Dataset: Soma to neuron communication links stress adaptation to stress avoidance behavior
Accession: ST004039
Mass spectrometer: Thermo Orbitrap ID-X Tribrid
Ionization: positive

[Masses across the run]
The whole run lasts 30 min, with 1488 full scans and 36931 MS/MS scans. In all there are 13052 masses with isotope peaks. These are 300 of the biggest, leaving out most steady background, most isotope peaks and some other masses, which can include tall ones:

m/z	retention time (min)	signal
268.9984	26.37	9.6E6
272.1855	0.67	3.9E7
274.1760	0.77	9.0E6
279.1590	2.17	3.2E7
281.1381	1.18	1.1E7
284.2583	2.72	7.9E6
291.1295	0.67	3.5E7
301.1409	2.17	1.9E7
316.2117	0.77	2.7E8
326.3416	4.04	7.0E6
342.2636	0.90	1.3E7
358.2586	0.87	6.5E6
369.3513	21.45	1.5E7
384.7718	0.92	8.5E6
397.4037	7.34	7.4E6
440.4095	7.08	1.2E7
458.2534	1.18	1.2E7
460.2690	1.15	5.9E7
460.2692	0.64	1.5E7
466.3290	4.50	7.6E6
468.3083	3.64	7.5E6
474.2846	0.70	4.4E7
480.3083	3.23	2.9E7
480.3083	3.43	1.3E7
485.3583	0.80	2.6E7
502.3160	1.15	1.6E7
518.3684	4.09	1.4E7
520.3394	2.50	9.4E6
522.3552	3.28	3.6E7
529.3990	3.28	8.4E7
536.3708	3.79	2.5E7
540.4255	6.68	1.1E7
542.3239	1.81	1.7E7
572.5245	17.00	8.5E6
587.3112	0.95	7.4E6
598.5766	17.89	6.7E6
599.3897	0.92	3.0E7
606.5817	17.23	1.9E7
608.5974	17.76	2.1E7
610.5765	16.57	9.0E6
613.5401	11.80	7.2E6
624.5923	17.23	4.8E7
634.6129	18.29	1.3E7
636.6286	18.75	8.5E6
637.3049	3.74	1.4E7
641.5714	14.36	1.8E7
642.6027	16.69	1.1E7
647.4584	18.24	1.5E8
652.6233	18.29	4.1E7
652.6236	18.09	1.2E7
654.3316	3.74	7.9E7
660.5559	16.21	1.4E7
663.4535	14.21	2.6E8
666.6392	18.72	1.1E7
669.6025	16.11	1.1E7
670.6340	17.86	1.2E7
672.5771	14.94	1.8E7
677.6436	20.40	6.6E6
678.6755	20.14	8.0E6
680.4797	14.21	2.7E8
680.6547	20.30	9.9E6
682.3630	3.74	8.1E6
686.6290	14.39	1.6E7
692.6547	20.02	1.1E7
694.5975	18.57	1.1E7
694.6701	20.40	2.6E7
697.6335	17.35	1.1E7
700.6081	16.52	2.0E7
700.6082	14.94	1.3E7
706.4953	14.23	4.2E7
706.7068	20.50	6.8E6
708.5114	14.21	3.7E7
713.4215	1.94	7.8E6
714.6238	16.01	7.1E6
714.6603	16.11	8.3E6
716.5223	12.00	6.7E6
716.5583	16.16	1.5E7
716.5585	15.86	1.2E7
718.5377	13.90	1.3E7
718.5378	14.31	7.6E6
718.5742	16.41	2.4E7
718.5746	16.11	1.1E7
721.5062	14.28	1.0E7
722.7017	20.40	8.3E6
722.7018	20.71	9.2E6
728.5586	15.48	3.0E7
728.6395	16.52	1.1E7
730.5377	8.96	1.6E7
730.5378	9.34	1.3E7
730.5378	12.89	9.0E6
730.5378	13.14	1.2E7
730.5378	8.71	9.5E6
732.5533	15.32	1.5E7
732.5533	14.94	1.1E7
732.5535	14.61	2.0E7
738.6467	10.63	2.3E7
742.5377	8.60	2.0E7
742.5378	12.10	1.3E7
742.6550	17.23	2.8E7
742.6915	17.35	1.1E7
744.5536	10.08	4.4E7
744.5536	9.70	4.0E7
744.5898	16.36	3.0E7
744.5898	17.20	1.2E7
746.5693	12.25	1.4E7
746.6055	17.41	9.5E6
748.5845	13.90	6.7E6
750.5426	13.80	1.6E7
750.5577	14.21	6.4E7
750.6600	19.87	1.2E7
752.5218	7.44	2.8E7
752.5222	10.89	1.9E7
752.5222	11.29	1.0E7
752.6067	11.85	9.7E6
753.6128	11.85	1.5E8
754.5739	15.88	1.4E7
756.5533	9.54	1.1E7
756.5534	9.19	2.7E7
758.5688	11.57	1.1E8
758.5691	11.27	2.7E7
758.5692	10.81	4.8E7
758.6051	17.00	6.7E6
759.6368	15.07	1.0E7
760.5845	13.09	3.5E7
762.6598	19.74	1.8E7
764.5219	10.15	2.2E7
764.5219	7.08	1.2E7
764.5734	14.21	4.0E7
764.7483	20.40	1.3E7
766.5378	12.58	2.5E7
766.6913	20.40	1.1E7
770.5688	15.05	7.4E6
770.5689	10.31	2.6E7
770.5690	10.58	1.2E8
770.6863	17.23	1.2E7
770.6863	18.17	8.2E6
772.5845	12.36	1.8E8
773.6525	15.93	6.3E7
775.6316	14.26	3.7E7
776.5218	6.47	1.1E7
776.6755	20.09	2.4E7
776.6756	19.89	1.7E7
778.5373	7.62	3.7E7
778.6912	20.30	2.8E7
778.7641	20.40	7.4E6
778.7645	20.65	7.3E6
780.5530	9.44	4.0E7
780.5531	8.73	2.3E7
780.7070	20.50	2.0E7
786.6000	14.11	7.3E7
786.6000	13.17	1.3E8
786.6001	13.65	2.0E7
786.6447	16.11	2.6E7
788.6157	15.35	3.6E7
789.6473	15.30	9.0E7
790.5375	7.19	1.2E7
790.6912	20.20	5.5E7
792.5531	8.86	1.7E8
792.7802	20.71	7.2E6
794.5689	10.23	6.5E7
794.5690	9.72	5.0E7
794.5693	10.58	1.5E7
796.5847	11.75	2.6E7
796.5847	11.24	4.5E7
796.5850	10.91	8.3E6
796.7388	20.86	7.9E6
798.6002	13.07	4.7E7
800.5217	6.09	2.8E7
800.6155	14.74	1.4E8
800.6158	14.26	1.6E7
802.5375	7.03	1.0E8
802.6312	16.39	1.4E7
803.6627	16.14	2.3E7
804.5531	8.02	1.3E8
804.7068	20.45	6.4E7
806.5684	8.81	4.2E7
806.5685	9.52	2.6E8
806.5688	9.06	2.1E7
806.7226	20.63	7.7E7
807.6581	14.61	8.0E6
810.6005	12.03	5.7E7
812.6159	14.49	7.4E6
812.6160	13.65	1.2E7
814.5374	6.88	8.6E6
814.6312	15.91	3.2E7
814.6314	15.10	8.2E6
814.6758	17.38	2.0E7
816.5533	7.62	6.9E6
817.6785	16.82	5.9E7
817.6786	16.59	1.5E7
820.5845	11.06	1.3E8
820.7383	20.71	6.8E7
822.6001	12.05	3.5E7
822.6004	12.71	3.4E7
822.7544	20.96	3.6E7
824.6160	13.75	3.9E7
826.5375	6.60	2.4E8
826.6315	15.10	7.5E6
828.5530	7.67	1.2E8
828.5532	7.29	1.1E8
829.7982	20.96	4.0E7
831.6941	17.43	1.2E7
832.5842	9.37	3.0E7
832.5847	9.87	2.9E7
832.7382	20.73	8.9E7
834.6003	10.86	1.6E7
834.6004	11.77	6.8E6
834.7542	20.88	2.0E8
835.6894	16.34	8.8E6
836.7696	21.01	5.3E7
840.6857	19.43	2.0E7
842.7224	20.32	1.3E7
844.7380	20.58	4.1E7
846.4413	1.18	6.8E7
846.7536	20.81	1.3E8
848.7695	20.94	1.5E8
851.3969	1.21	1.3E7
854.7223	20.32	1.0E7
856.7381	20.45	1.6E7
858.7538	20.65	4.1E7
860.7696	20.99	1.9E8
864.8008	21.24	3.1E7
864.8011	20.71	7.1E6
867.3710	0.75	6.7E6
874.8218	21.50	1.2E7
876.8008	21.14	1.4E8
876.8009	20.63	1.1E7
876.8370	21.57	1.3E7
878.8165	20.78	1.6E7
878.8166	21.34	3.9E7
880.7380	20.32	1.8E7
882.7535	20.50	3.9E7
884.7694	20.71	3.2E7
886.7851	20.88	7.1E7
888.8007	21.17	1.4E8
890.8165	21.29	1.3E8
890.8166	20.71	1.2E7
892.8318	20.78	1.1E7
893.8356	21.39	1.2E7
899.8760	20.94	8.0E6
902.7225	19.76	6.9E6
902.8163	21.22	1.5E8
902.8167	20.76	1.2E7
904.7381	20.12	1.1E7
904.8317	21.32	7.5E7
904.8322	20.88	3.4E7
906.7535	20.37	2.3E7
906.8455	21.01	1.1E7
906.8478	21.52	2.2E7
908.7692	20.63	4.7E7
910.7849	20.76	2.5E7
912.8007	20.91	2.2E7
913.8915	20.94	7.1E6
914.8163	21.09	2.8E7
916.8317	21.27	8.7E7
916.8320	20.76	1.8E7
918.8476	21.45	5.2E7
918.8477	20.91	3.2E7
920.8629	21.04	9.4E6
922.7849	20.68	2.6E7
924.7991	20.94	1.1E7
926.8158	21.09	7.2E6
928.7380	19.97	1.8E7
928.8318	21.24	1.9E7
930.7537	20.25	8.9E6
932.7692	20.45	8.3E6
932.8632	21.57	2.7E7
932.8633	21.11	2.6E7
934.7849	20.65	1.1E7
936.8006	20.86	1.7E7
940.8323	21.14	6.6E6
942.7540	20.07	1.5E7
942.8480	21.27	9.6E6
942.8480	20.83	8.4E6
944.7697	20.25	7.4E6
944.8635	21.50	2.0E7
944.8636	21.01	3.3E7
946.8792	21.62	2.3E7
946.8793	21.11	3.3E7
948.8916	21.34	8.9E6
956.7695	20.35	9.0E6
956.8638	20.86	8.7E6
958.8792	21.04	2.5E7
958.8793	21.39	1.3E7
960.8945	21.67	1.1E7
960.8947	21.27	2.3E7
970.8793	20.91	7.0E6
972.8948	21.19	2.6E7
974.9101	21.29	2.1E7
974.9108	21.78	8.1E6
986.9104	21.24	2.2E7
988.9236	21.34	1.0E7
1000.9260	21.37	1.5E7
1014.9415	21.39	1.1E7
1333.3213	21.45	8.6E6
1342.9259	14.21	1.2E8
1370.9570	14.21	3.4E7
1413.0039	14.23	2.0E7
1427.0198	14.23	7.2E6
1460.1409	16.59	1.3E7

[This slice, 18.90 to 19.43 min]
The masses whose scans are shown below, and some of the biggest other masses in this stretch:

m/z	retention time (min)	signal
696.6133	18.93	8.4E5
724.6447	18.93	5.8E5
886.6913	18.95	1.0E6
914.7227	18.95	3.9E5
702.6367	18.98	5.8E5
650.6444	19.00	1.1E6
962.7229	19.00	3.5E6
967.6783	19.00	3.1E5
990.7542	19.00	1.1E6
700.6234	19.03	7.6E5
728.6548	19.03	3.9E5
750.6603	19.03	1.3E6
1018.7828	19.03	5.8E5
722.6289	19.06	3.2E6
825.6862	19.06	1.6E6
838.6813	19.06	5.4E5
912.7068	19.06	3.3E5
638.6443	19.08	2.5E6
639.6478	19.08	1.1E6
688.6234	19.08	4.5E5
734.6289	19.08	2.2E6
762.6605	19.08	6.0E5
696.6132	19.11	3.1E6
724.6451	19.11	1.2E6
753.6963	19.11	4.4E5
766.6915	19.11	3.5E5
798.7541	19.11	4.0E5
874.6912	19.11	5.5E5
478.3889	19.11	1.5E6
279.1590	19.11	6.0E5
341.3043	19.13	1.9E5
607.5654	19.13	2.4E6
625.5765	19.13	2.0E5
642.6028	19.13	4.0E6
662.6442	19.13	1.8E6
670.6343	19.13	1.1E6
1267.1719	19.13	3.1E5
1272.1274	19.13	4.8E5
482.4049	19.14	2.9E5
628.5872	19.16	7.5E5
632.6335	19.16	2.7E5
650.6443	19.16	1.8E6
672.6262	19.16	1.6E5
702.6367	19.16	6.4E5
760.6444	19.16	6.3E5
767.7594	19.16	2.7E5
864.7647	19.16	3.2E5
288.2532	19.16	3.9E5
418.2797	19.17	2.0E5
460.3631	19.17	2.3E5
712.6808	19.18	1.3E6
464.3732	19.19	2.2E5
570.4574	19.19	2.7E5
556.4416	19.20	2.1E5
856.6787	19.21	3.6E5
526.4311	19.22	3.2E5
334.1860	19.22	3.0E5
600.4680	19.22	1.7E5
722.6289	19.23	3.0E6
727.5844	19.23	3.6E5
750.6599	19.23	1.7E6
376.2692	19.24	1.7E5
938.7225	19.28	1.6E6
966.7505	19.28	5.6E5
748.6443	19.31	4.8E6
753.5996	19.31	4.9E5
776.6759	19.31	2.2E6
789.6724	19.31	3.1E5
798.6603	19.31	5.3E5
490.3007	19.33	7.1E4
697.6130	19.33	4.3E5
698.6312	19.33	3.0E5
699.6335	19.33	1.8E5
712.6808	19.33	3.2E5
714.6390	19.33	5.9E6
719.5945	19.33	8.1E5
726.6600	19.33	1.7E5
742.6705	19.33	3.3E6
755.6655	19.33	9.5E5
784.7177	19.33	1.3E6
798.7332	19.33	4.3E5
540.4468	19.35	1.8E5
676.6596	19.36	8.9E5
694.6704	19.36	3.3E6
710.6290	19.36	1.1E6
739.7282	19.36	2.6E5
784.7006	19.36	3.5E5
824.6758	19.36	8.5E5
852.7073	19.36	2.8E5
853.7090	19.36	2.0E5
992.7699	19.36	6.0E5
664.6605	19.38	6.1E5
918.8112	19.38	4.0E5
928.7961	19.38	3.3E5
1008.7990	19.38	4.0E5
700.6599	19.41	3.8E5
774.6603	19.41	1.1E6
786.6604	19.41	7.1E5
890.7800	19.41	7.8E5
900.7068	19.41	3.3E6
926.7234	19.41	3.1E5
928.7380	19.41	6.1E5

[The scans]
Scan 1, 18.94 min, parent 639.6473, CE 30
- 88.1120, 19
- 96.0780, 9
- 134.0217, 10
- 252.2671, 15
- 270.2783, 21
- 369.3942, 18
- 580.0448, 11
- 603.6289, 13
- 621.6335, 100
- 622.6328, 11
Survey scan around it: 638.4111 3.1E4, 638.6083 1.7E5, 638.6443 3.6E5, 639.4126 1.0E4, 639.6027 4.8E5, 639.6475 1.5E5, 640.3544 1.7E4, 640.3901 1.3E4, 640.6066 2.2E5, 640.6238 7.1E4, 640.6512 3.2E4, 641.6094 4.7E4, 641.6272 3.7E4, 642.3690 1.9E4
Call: Ion formula C41H84NO3+; adduct and structure open. The selected precursor is its M+1 isotope peak. The spectrum may be mixed.

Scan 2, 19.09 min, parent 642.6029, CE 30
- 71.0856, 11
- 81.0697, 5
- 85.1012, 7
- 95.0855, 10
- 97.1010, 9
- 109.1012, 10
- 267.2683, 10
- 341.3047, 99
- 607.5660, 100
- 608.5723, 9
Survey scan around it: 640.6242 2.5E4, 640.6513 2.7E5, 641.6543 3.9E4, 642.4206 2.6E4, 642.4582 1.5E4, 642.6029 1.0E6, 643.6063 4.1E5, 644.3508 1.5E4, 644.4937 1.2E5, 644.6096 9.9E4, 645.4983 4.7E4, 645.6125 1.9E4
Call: Fragments are those of a diacylglycerol. Mass fits DG 18:0_18:0, C39H76O5, as [M+NH4]+. Branching and the place of the chain on the backbone are not determined.
Assigned peaks:
71.0856 C5H11+
81.0697 C6H9+
85.1012 C6H13+
95.0855 C7H11+
97.1010 C7H13+
109.1012 C8H13+
267.2683 C18H35O+
341.3047 C21H41O3+
607.5660 C39H75O4+ loss of H2O + NH3

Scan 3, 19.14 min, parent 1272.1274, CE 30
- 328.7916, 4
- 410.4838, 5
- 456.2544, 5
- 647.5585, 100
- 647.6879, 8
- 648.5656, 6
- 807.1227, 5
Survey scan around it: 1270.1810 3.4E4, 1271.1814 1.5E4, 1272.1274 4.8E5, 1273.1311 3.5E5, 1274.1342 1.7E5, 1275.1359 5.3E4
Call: Appears at about the same time as scan 2, and together they fit one molecule, C39H76O5, as [M+NH4]+ there and [2M+Na]+ here. The ion is then C78H152NaO10+.

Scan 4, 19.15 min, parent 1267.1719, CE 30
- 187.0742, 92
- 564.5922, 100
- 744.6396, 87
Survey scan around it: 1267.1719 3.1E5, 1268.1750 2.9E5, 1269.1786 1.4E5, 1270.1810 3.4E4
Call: Ion formula C78H156NO10+; adduct and structure open. Another ion of the same compound would help confirm this. Much of the strong signal is not assigned to this ion.

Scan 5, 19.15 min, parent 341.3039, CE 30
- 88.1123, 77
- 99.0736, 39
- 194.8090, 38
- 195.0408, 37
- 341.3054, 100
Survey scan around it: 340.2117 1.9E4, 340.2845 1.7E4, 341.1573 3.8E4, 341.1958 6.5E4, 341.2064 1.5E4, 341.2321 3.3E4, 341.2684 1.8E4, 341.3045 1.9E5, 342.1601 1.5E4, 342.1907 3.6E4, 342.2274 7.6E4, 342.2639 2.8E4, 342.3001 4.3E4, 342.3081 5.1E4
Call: Elutes with scan 2, which has this ion among its fragments, so it may be a piece formed before the scan. From this scan alone: Tentative composition C21H41O3+. May be an in-source fragment. Much of the strong signal is not assigned to this ion.

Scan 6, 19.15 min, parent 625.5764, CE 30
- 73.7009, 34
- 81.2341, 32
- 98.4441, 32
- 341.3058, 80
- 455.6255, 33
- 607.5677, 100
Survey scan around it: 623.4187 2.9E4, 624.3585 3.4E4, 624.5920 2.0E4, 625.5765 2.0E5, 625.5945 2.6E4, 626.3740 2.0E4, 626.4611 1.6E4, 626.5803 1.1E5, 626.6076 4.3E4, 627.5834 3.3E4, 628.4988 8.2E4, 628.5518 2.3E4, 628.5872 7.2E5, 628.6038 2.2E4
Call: Ion formula C39H77O5+; adduct and structure open.

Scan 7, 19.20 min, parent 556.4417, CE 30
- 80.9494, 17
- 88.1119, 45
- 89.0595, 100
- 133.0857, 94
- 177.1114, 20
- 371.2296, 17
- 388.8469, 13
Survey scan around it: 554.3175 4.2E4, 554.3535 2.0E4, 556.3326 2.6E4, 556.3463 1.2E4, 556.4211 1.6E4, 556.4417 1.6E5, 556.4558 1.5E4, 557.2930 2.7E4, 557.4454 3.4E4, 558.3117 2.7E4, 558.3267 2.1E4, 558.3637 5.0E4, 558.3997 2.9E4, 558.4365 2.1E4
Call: Ion formula C28H62NO9+; adduct and structure open. (p = 1.00).
Assigned peaks:
89.0595 C4H9O2+
133.0857 C6H13O3+
177.1114 C8H17O4+

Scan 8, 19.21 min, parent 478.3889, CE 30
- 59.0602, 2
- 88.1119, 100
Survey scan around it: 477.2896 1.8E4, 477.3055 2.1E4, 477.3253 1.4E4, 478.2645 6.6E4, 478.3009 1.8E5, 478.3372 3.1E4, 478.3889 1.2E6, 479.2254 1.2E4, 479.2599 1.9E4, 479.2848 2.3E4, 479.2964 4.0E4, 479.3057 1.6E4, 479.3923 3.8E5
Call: Ion formula C29H52NO4+; adduct and structure open. (p = 0.97).
Assigned peaks:
88.1119 C5H14N+

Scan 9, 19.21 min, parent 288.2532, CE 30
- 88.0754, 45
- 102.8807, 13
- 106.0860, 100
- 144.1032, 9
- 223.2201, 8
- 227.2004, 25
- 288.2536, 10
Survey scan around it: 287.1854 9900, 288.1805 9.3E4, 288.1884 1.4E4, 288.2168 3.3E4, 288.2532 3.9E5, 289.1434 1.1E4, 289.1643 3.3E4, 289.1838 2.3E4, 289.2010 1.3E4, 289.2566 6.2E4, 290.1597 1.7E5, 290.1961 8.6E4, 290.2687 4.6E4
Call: Lauryl diethanolamide, CCCCCCCCCCCC(=O)N(CCO)CCO or a close isomer (C16H33NO3, [M+H]+). (p = 0.98). Likely class: Fatty Acyls.
Ranked candidates for C16H33NO3 [M+H]+:
Lauryl diethanolamide, CCCCCCCCCCCC(=O)N(CCO)CCO: 0.16
something else: 0.84
Assigned peaks:
88.0754 C4H10NO+
106.0860 C4H12NO2+
227.2004 C14H27O2+ loss of C2H7NO
288.2536 C16H34NO3+ (precursor)

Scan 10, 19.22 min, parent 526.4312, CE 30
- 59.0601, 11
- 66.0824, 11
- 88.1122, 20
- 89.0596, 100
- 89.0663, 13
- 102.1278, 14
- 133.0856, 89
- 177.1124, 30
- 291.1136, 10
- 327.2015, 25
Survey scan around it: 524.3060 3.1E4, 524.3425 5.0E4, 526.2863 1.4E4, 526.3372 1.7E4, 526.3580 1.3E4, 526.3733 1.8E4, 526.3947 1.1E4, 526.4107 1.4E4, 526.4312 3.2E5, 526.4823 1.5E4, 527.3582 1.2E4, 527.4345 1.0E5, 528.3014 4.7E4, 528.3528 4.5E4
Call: C27H60NO8+; most likely C27H56O8 as [M+NH4]+. No structure assigned. (p = 0.94). Likely class: Organooxygen compounds.
Ranked candidates for C27H56O8 [M+NH4]+:
CCCCCCCCCCCCCOCCOCCOCCOCCOCCOCCOCCO: 0.19
CCCCCCCCCCCC(C)OCCOCCOCCOCCOCCOCCOCCO (in silico): 0.10
something else: 0.71
Assigned peaks:
327.2015 C14H31O8+

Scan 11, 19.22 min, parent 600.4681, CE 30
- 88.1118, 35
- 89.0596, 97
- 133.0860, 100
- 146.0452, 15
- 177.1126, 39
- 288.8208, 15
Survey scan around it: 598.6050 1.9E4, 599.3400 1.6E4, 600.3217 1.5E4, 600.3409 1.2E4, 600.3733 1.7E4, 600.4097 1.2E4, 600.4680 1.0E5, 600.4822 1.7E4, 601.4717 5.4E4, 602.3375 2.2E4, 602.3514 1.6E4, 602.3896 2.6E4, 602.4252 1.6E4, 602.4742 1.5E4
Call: Ion formula C30H66NO10+; adduct and structure open. (p = 0.99).
Assigned peaks:
89.0596 C4H9O2+
133.0860 C6H13O3+
177.1126 C8H17O4+

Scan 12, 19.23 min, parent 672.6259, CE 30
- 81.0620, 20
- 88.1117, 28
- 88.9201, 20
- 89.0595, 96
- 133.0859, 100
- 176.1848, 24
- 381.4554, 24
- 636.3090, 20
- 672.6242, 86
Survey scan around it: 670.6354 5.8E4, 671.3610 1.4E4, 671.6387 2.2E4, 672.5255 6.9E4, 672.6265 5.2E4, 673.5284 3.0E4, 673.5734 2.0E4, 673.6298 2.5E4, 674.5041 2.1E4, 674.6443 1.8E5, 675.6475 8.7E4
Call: Lipid Cer 42:1;O2 (C42H83NO3, [M+Na]+); chains and positions are not fixed. Another ion of the same compound would help confirm this. (p = 0.90).
Assigned peaks:
88.1117 C5H14N+
672.6242 C42H83NNaO3+ (precursor)

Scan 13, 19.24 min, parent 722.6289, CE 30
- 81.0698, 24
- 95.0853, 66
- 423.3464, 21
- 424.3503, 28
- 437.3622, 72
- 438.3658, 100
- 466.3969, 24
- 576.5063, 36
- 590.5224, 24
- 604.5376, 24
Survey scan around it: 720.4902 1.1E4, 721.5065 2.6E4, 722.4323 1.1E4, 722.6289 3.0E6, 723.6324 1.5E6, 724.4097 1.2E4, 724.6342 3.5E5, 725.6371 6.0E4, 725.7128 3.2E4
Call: [M+NH4]+ of TG 41:2, C44H80O6 (rule-based lipid annotation). Only the total of carbons and double bonds is known.
Assigned peaks:
81.0698 C6H9+
95.0853 C7H11+
423.3464 C26H47O4+
437.3622 C27H49O4+

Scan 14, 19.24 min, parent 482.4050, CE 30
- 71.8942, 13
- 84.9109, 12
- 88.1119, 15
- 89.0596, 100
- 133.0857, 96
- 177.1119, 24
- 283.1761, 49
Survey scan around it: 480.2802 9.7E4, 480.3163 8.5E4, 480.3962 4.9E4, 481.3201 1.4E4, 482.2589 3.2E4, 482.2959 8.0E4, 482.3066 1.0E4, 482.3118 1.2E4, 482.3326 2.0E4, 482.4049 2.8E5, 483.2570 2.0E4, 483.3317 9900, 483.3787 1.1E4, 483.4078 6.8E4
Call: C25H56NO7+; most likely C25H52O7 as [M+NH4]+. No structure assigned. (p = 0.93).
Ranked candidates for C25H52O7 [M+NH4]+:
CCCCCCCCCCCCCOCCOCCOCCOCCOCCOCCO: 0.28
CCCCCCCCCCCC(C)OCCOCCOCCOCCOCCOCCO (in silico): 0.06
something else: 0.66

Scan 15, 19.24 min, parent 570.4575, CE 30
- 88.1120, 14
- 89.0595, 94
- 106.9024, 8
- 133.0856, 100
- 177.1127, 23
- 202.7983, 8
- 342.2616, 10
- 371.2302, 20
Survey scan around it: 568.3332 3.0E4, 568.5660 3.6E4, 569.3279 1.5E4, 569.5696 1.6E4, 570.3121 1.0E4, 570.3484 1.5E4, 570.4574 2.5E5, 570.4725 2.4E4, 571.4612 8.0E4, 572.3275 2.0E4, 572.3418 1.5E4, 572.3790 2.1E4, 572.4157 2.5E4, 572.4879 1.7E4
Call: C29H64NO9+; most likely C29H60O9 as [M+NH4]+. No structure assigned. (p = 0.94).
Ranked candidates for C29H60O9 [M+NH4]+:
CCCCCCCCCCCC(C)OCCOCCOCCOCCOCCOCCOCCOCCO: 0.26
CCCCCCCCCCCCCOCCOCCOCCOCCOCCOCCOCCOCCO: 0.14
CCCCCCCCCCC(CC)OCCOCCOCCOCCOCCOCCOCCOCCO (in silico): 0.04
CCCCCCC(CCCCCC)OCCOCCOCCOCCOCCOCCOCCOCCO (in silico): 0.03
something else: 0.53
Assigned peaks:
89.0595 C4H9O2+
133.0856 C6H13O3+
177.1127 C8H17O4+

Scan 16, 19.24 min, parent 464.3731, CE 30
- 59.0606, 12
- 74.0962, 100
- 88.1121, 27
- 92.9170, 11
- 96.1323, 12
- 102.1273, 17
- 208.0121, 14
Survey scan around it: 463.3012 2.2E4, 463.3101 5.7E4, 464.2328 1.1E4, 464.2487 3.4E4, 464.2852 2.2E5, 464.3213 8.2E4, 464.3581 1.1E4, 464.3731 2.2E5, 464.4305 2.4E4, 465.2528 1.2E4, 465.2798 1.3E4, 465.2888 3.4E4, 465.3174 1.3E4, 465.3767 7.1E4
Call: Ion formula C28H50NO4+; adduct and structure open. (p = 0.98).
Assigned peaks:
74.0962 C4H12N+
88.1121 C5H14N+
102.1273 C6H16N+

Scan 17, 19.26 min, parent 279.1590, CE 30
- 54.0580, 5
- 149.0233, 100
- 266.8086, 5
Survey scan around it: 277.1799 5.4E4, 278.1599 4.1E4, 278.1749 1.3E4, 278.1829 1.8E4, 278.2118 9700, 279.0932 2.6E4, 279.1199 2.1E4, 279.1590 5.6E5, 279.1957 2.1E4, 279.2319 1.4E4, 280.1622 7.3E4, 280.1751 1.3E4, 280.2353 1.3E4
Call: Ion formula C16H23O4+; adduct and structure open. (p = 0.99). Likely class: Benzene and substituted derivatives.
Ranked candidates for C16H22O4 [M+H]+:
Dibutyl phthalate, CCCCOC(=O)c1ccccc1C(=O)OCCCC: 0.26
Diisobutyl phthalate, CC(C)COC(=O)c1ccccc1C(=O)OCC(C)C: 0.05
Octyl hydrogen phthalate, CCCCCCCCOC(=O)c1ccccc1C(=O)O: 0.05
MEHP, CCCCC(CC)COC(=O)c1ccccc1C(=O)O: 0.03
something else: 0.61
Assigned peaks:
149.0233 C8H5O3+

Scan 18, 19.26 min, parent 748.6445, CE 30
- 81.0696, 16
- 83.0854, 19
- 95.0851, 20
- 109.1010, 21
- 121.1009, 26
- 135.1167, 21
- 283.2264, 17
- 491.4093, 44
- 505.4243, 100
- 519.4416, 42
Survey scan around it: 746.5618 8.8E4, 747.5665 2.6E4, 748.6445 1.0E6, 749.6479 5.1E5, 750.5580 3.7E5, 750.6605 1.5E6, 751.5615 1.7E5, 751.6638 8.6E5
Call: Lipid: TG 43:3 (C46H82O6, [M+NH4]+).
Assigned peaks:
81.0696 C6H9+
83.0854 C6H11+
95.0851 C7H11+
109.1010 C8H13+
121.1009 C9H13+
135.1167 C10H15+
283.2264 C17H31O3+
491.4093 C31H55O4+
505.4243 C32H57O4+

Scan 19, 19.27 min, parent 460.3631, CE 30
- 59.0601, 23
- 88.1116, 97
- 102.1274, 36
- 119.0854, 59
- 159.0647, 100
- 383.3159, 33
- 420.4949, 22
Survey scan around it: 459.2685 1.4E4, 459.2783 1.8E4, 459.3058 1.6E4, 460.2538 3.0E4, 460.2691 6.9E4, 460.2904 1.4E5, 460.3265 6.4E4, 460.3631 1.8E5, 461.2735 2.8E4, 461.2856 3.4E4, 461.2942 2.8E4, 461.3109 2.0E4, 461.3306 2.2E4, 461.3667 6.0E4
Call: Ion formula C25H50NO6+; adduct and structure open. (p = 0.96).
Assigned peaks:
119.0854 C9H11+
159.0647 C7H11O4+
383.3159 C23H43O4+ loss of C2H7NO2

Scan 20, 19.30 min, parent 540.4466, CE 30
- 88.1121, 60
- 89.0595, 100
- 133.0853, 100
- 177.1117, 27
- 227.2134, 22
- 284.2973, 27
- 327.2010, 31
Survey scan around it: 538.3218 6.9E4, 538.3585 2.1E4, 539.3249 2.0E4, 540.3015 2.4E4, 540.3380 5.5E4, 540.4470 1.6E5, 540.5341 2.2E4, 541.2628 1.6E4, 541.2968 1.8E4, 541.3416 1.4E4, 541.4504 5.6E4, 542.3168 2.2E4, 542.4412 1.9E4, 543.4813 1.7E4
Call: Ion formula C28H62NO8+; adduct and structure open. (p = 0.98).
Assigned peaks:
327.2010 C14H31O8+

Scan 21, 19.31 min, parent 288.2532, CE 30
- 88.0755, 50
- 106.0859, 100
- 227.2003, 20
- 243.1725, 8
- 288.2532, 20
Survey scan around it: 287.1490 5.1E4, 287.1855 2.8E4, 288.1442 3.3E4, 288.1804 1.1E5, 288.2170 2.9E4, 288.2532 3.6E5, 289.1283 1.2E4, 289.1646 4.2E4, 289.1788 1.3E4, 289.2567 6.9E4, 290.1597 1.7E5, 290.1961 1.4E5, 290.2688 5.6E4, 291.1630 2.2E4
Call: Lauryl diethanolamide, CCCCCCCCCCCC(=O)N(CCO)CCO or a close isomer (C16H33NO3, [M+H]+). (p = 0.99).
Ranked candidates for C16H33NO3 [M+H]+:
Lauryl diethanolamide, CCCCCCCCCCCC(=O)N(CCO)CCO: 0.16
something else: 0.84
Assigned peaks:
88.0755 C4H10NO+
106.0859 C4H12NO2+
227.2003 C14H27O2+ loss of C2H7NO
288.2532 C16H34NO3+ (precursor)

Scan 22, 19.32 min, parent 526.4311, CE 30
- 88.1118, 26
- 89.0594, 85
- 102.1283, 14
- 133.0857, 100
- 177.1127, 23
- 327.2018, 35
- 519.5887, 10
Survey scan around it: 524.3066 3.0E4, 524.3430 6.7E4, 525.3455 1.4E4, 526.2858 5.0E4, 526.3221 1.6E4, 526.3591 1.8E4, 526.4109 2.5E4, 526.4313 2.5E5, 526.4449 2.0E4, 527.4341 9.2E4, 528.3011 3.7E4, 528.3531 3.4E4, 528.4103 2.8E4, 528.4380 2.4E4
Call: Ion formula C27H60NO8+; adduct and structure open. (p = 0.99)

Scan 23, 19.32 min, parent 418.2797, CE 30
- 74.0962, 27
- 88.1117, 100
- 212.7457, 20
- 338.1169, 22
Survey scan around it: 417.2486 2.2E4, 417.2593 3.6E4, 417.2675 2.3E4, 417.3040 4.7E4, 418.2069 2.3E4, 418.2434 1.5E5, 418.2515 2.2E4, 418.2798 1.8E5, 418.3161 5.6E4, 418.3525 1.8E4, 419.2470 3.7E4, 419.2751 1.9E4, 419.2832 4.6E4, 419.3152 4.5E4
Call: Tentative composition C21H40NO7+. A better scan would help confirm this. (p = 0.83) The spectrum may be mixed.
Assigned peaks:
74.0962 C4H12N+
88.1117 C5H14N+

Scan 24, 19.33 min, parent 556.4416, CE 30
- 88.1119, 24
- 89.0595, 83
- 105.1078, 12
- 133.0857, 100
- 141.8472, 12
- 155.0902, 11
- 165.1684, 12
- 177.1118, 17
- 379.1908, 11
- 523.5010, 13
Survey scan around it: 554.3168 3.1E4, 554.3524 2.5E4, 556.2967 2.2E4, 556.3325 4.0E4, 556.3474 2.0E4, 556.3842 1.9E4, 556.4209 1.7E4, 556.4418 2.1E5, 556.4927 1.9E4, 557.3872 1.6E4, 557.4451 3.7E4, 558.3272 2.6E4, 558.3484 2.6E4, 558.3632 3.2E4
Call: Ion formula C28H62NO9+; adduct and structure open. (p = 0.97).
Assigned peaks:
89.0595 C4H9O2+
133.0857 C6H13O3+
177.1118 C8H17O4+

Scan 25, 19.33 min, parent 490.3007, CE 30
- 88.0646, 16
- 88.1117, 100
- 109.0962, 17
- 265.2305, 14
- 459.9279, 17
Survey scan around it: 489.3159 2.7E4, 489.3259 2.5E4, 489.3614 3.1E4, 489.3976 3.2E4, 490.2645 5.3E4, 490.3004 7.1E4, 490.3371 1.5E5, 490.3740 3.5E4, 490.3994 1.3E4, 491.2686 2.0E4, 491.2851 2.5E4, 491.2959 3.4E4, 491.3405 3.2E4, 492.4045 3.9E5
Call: Fragments with one fitting formula: 88.1117 C5H14N+. The spectrum may be mixed.

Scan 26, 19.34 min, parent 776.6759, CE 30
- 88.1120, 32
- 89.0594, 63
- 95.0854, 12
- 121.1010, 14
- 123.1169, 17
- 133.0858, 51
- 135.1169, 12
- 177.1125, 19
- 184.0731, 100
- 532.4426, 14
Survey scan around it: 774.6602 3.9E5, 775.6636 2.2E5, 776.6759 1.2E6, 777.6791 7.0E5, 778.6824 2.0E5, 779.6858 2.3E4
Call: Fragments with one fitting formula: 135.1169 C10H15+, 133.0858 C6H13O3+, 123.1169 C9H15+, 121.1010 C9H13+, 95.0854 C7H11+, 89.0594 C4H9O2+, 88.1120 C5H14N+. Commonly read as 133.0858 (polyethylene glycol unit), 89.0594 (polyethylene glycol unit), though other structures fit.

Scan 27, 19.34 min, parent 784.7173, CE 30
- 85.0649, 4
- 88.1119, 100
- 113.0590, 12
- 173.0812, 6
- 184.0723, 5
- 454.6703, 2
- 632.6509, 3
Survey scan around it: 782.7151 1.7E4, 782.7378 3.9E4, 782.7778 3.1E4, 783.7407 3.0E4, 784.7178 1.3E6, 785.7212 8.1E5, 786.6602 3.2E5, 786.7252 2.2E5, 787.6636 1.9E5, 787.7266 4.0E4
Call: Tentative composition C51H94NO4+. A better scan would help confirm this. (p = 0.73).
Assigned peaks:
113.0590 C6H9O2+
173.0812 C8H13O4+

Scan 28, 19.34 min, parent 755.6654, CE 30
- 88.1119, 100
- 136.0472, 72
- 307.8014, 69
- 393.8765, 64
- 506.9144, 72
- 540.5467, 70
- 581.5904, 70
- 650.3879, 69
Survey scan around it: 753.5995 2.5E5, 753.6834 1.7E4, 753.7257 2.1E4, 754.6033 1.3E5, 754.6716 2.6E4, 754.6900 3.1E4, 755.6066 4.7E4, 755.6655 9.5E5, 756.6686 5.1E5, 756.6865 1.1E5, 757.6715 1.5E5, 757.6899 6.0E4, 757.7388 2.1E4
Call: Tentative composition C48H87N2O4+. Another ion of the same compound would help confirm this.

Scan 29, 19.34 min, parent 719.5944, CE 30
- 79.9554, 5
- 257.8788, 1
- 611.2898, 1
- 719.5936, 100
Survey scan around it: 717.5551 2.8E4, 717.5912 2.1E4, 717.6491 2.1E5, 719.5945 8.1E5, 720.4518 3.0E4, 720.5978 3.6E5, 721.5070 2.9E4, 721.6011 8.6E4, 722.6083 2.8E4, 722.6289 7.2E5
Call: Tentative composition C46H80NaO4+. Another ion of the same compound would help confirm this.

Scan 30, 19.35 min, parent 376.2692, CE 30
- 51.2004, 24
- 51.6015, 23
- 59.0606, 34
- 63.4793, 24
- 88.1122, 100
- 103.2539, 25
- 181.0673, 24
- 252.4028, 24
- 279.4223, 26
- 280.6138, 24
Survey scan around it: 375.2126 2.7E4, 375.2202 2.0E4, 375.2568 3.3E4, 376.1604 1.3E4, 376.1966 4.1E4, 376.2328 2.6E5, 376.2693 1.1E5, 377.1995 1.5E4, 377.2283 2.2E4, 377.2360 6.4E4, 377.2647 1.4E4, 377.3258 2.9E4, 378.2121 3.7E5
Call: Tentative composition C19H38NO6+. Much of the strong signal is not assigned to this ion. The spectrum may be mixed.

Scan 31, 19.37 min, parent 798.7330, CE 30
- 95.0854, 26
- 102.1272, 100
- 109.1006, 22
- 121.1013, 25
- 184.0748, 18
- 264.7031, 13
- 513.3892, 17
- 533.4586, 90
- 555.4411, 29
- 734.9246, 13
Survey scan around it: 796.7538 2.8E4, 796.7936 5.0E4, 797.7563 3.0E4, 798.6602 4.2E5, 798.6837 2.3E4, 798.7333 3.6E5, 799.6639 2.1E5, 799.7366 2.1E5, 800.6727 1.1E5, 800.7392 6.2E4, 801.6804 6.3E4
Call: Fragments with one fitting formula: 121.1013 C9H13+, 109.1006 C8H13+, 102.1272 C6H16N+, 95.0854 C7H11+. The spectrum may be mixed.

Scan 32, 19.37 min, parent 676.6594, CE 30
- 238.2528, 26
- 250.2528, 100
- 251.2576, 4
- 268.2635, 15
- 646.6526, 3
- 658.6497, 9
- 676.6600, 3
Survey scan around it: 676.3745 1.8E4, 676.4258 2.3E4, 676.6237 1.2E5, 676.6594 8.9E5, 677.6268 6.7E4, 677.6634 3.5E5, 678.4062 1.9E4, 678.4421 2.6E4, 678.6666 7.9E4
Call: Tentatively the lipid Cer 44:2;O2 (C44H85NO3, [M+H]+). (p = 0.58).
Assigned peaks:
238.2528 C16H32N+
250.2528 C17H32N+
268.2635 C17H34NO+
658.6497 C44H84NO2+ loss of H2O
676.6600 C44H86NO3+ (precursor)

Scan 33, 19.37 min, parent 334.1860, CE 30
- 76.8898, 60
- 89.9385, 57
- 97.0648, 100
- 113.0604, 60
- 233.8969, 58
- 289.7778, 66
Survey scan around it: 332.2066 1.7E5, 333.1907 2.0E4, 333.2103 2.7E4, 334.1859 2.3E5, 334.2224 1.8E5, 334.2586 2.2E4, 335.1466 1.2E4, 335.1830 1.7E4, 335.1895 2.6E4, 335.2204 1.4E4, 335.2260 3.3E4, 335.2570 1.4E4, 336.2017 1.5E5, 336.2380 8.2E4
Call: Ion formula C15H28NO7+; adduct and structure open. A better scan would help confirm this. Much of the strong signal is not assigned to this ion.

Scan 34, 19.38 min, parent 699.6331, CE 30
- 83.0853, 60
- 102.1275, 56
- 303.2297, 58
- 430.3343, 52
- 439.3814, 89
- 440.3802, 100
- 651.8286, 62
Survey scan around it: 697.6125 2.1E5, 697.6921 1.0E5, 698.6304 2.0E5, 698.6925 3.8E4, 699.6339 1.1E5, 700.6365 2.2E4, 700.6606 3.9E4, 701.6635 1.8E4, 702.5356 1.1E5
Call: Tentative composition C42H84NO6+. The selected precursor is its M+1 isotope peak.

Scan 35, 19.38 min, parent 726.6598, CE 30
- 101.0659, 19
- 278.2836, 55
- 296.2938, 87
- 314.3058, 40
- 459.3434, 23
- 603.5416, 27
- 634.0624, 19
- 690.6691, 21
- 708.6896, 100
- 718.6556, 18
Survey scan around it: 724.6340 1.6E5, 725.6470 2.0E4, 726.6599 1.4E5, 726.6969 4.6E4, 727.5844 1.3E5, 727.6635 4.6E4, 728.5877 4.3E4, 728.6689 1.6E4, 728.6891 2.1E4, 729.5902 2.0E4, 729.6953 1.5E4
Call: Tentative composition C44H88NO6+. Much of the strong signal is not assigned to this ion.

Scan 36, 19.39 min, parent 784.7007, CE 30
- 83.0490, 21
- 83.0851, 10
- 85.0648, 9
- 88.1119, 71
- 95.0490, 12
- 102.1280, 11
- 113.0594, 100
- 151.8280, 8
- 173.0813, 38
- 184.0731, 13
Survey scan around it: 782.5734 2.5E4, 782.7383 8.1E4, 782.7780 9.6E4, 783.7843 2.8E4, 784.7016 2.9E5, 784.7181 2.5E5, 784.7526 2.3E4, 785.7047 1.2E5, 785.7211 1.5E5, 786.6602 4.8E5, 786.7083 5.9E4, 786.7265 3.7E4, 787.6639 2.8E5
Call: Fragments with one fitting formula: 113.0594 C6H9O2+, 95.0490 C6H7O+, 88.1119 C5H14N+, 85.0648 C5H9O+, 83.0851 C6H11+, 83.0490 C5H7O+.

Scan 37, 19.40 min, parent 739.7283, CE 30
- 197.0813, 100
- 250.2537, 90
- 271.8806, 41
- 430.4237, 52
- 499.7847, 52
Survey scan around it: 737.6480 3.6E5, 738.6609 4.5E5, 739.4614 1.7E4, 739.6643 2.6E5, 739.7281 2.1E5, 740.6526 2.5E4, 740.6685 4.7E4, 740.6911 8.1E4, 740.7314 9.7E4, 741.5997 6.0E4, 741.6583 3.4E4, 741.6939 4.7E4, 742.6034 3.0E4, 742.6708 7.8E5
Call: Tentative composition C46H95N2O4+. The spectrum may be mixed.

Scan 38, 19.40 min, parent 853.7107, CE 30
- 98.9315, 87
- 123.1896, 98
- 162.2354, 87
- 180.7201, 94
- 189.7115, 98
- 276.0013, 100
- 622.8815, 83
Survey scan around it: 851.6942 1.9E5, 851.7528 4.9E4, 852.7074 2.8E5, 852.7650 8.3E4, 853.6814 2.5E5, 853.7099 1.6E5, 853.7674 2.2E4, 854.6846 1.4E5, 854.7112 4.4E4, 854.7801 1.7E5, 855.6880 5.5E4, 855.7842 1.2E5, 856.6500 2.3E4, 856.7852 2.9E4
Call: Tentative composition C54H94NO6+. The selected precursor is its M+1 isotope peak. The spectrum may be mixed.

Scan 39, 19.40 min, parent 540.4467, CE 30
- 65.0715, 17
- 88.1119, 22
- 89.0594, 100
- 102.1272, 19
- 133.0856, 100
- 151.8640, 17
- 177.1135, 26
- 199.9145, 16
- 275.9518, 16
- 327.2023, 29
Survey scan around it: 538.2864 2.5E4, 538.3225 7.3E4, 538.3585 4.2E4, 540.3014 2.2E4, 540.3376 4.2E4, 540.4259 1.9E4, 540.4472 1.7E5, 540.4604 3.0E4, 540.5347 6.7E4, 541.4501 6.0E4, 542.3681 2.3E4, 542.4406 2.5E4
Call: Ion formula C28H62NO8+; adduct and structure open. A better scan would help confirm this. (p = 0.97) The spectrum may be mixed.

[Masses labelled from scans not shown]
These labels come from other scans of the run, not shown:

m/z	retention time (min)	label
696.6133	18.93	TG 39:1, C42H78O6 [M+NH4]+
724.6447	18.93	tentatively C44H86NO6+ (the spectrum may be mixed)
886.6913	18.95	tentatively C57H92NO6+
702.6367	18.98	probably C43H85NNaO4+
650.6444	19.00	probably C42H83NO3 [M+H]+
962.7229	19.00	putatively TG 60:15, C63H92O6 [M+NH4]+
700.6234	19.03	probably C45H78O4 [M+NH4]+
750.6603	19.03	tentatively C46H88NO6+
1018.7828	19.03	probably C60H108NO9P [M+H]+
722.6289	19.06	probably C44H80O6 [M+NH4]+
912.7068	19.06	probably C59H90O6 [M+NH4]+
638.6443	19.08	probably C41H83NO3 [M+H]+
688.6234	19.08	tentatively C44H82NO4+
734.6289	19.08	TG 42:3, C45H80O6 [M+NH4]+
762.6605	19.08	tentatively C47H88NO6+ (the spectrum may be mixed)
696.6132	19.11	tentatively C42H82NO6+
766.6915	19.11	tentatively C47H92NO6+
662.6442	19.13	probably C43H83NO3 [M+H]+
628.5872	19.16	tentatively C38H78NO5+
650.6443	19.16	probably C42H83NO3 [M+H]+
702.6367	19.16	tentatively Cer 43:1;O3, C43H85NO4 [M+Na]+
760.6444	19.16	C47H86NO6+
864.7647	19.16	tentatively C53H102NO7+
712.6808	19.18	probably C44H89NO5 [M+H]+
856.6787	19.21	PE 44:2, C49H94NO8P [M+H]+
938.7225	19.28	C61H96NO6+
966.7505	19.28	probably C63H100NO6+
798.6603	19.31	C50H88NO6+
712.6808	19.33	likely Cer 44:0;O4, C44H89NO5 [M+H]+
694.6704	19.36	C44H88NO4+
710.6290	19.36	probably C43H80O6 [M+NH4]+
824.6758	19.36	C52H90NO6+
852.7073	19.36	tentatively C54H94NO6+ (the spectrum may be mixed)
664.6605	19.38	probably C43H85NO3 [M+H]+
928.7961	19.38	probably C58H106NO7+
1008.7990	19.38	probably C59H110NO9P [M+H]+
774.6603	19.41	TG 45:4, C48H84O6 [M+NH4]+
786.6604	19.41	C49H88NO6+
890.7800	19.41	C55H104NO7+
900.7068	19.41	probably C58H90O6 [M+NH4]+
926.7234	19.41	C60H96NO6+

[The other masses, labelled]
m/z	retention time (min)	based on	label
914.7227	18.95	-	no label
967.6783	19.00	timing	probably [M+Na]+ of the molecule that gives 962.7229 (putatively TG 60:15)
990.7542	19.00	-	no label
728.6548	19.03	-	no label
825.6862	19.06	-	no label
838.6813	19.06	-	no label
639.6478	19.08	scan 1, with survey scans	probably an isotope peak of 638.6443
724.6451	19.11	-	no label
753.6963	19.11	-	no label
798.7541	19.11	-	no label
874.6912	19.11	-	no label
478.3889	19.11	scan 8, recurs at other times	C29H52NO4+ (perhaps background, or a peak's tail)
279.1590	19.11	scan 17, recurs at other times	C16H23O4+ (perhaps background, or a peak's tail)
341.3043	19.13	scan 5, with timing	C21H41O3+, probably an in-source fragment of the molecule that gives 642.6028 (DG 18:0_18:0)
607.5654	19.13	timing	probably [M+H-H2O]+ of the molecule that gives 642.6028 (DG 18:0_18:0)
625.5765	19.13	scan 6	probably C39H77O5+
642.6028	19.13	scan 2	DG 18:0_18:0, C39H76O5 [M+NH4]+
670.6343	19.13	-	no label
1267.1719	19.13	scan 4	probably C78H156NO10+ (the spectrum may be mixed)
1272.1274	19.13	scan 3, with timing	probably [2M+Na]+ of the molecule that gives 642.6028 (DG 18:0_18:0)
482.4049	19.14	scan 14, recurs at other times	probably C25H52O7 [M+NH4]+ (perhaps background, or a peak's tail)
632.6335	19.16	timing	probably [M+H-H2O]+ of the molecule that gives 650.6443 (C42H83NO3)
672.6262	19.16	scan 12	likely Cer 42:1;O2, C42H83NO3 [M+Na]+
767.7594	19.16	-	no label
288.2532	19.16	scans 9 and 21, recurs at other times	Lauryl diethanolamide or an isomer, C16H33NO3 [M+H]+, usually a lab contaminant (perhaps background, or a peak's tail)
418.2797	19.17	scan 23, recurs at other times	tentatively C21H40NO7+ (the spectrum may be mixed) (perhaps background, or a peak's tail)
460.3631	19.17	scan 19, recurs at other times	C25H50NO6+ (perhaps background, or a peak's tail)
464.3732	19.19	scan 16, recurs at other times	C28H50NO4+ (perhaps background, or a peak's tail)
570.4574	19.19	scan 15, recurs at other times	probably C29H60O9 [M+NH4]+ (perhaps background, or a peak's tail)
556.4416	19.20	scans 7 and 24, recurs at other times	C28H62NO9+ (perhaps background, or a peak's tail)
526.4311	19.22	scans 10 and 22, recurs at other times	probably C27H56O8 [M+NH4]+ (perhaps background, or a peak's tail)
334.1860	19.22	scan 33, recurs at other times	probably C15H28NO7+ (the spectrum may be mixed) (perhaps background, or a peak's tail)
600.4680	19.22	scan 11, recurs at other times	C30H66NO10+ (perhaps background, or a peak's tail)
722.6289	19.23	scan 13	TG 41:2, C44H80O6 [M+NH4]+
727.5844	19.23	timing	probably [M+Na]+ of the molecule that gives 722.6289 (TG 41:2)
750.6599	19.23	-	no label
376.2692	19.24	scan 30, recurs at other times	tentatively C19H38NO6+ (the spectrum may be mixed) (perhaps background, or a peak's tail)
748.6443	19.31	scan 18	TG 43:3, C46H82O6 [M+NH4]+
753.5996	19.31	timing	probably [M+Na]+ of the molecule that gives 748.6443 (TG 43:3)
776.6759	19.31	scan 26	no label
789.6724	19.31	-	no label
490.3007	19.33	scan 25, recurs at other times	no label (perhaps background, or a peak's tail)
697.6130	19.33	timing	probably [M+H]+ of the molecule that gives 719.5945 (tentatively C46H80O4)
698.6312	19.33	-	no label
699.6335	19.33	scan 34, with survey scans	probably an isotope peak of 698.6312
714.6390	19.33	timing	probably [M+NH4]+ of the molecule that gives 719.5945 (tentatively C46H80O4)
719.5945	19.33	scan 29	tentatively C46H80NaO4+, which with 697.6130 and 714.6390 fits [M+Na]+ of C46H80O4
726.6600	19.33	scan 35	tentatively C44H88NO6+ (the spectrum may be mixed)
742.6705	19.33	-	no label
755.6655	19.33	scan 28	tentatively C48H87N2O4+
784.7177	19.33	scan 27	tentatively C51H94NO4+
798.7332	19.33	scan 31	no label
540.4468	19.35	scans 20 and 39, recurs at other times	C28H62NO8+ (perhaps background, or a peak's tail)
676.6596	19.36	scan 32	tentatively Cer 44:2;O2, C44H85NO3 [M+H]+
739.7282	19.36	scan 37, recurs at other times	tentatively C46H95N2O4+ (the spectrum may be mixed) (perhaps background, or a peak's tail)
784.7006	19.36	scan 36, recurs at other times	no label (perhaps background, or a peak's tail)
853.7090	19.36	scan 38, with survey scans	probably an isotope peak of 852.7073
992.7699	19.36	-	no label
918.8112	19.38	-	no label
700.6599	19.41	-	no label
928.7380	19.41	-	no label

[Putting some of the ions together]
- At 19.00 min, 2 masses probably come from one molecule, putatively TG 60:15 (C63H92O6): 962.7229 [M+NH4]+ and 967.6783 [M+Na]+.
- At 19.13 min, 4 masses probably come from one molecule, DG 18:0_18:0 (C39H76O5): 642.6028 [M+NH4]+, 607.5654 [M+H-H2O]+, 1272.1274 [2M+Na]+ and 341.3043 fragment.
- At 19.16 min, 2 masses probably come from one molecule, C42H83NO3: 650.6443 [M+H]+ and 632.6335 [M+H-H2O]+.
- At 19.23 min, 2 masses probably come from one molecule, TG 41:2 (C44H80O6): 722.6289 [M+NH4]+ and 727.5844 [M+Na]+.
- At 19.31 min, 2 masses probably come from one molecule, TG 43:3 (C46H82O6): 748.6443 [M+NH4]+ and 753.5996 [M+Na]+.
- At 19.33 min, 3 masses probably come from one molecule, C46H80O4: 719.5945 [M+Na]+, 697.6130 [M+H]+ and 714.6390 [M+NH4]+.